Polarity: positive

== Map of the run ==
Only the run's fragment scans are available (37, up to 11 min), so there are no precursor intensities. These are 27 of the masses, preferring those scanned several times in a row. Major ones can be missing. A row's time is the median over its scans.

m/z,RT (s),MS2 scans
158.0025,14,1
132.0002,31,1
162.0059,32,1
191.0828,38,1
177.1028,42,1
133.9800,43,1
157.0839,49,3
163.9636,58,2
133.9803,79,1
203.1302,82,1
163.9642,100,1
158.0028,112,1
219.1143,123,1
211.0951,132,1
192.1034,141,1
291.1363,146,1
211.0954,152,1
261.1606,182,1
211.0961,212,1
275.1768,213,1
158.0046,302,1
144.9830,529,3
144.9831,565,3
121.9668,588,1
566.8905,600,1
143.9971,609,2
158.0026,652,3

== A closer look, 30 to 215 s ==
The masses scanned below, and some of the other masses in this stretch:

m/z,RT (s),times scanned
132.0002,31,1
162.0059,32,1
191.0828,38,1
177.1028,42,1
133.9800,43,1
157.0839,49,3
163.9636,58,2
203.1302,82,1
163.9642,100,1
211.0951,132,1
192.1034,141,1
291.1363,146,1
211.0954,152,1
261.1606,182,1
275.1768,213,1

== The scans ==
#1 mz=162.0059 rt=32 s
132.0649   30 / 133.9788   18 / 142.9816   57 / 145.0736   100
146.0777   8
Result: Reads as inorganic or metal-containing ion. This scan alone may not settle the call. Estimated probability 0.68.

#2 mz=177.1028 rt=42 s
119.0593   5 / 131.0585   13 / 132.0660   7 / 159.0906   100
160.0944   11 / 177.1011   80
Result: Neutral losses: H2O to 159.0906, C2H6O to 131.0585. Formula candidates: C10H13N2O+, score 0.94. The first would be C10H12N2O as [M+H]+. Under C10H13N2O+: fragment formulas: 159.0906 C10H11N2+, 131.0585 C8H7N2+, 119.0593 C7H7N2+. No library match.

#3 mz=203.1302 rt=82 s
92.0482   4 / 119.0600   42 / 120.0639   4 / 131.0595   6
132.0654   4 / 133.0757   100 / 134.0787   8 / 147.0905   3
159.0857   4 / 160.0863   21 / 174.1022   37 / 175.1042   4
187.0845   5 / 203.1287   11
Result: Ion C11H15N4+, likely [M+H]+ of C11H14N4; structure open. Estimated probability 0.78.
Peak assignments:
203.1287: precursor
174.1022: C10H12N3+ loss of CH3N
160.0863: C9H10N3+ loss of C2H5N
133.0757: C8H9N2+ loss of C3H6N2
131.0595: C8H7N2+ loss of C3H8N2
119.0600: C7H7N2+ loss of C4H8N2

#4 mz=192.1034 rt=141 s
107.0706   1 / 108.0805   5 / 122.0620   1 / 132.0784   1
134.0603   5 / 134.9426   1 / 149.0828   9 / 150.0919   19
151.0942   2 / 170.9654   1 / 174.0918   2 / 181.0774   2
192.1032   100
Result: The ion is C11H14NO2+. Estimated probability 1.00. Likely class: Pyridines and derivatives.
Peak assignments:
192.1032: precursor
174.0918: C11H12NO+ loss of H2O
150.0919: C9H12NO+ loss of C2H2O
134.0603: C8H8NO+ loss of C3H6O
108.0805: C7H10N+ loss of C4H4O2

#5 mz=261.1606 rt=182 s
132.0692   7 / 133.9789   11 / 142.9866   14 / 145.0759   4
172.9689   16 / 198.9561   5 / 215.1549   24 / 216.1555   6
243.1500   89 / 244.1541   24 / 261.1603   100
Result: Ion C15H21N2O2+, likely [M+H]+ of C15H20N2O2; structure open. Estimated probability 0.96.
Peak assignments:
261.1603: precursor
243.1500: C15H19N2O+ loss of H2O
215.1549: C14H19N2+ loss of CH2O2
145.0759: C9H9N2+

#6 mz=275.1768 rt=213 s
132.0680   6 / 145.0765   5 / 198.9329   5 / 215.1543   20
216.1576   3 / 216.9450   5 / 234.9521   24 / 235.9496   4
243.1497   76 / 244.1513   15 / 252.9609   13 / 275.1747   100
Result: Ion C16H23N2O2+, likely [M+H]+ of C16H22N2O2; structure open. Estimated probability 0.98.
Peak assignments:
275.1747: precursor
243.1497: C15H19N2O+ loss of CH4O
215.1543: C14H19N2+ loss of C2H4O2
145.0765: C9H9N2+

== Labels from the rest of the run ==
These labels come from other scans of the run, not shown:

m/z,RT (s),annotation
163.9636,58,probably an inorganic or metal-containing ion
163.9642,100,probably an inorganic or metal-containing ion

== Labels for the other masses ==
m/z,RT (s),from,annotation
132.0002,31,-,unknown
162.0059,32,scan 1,probably an inorganic or metal-containing ion
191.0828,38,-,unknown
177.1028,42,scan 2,unknown
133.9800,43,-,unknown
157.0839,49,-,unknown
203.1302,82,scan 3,probably C11H14N4 [M+H]+
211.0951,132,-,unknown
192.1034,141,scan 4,C11H14NO2+
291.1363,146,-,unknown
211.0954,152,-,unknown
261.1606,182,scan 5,probably C15H20N2O2 [M+H]+
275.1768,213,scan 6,probably C16H22N2O2 [M+H]+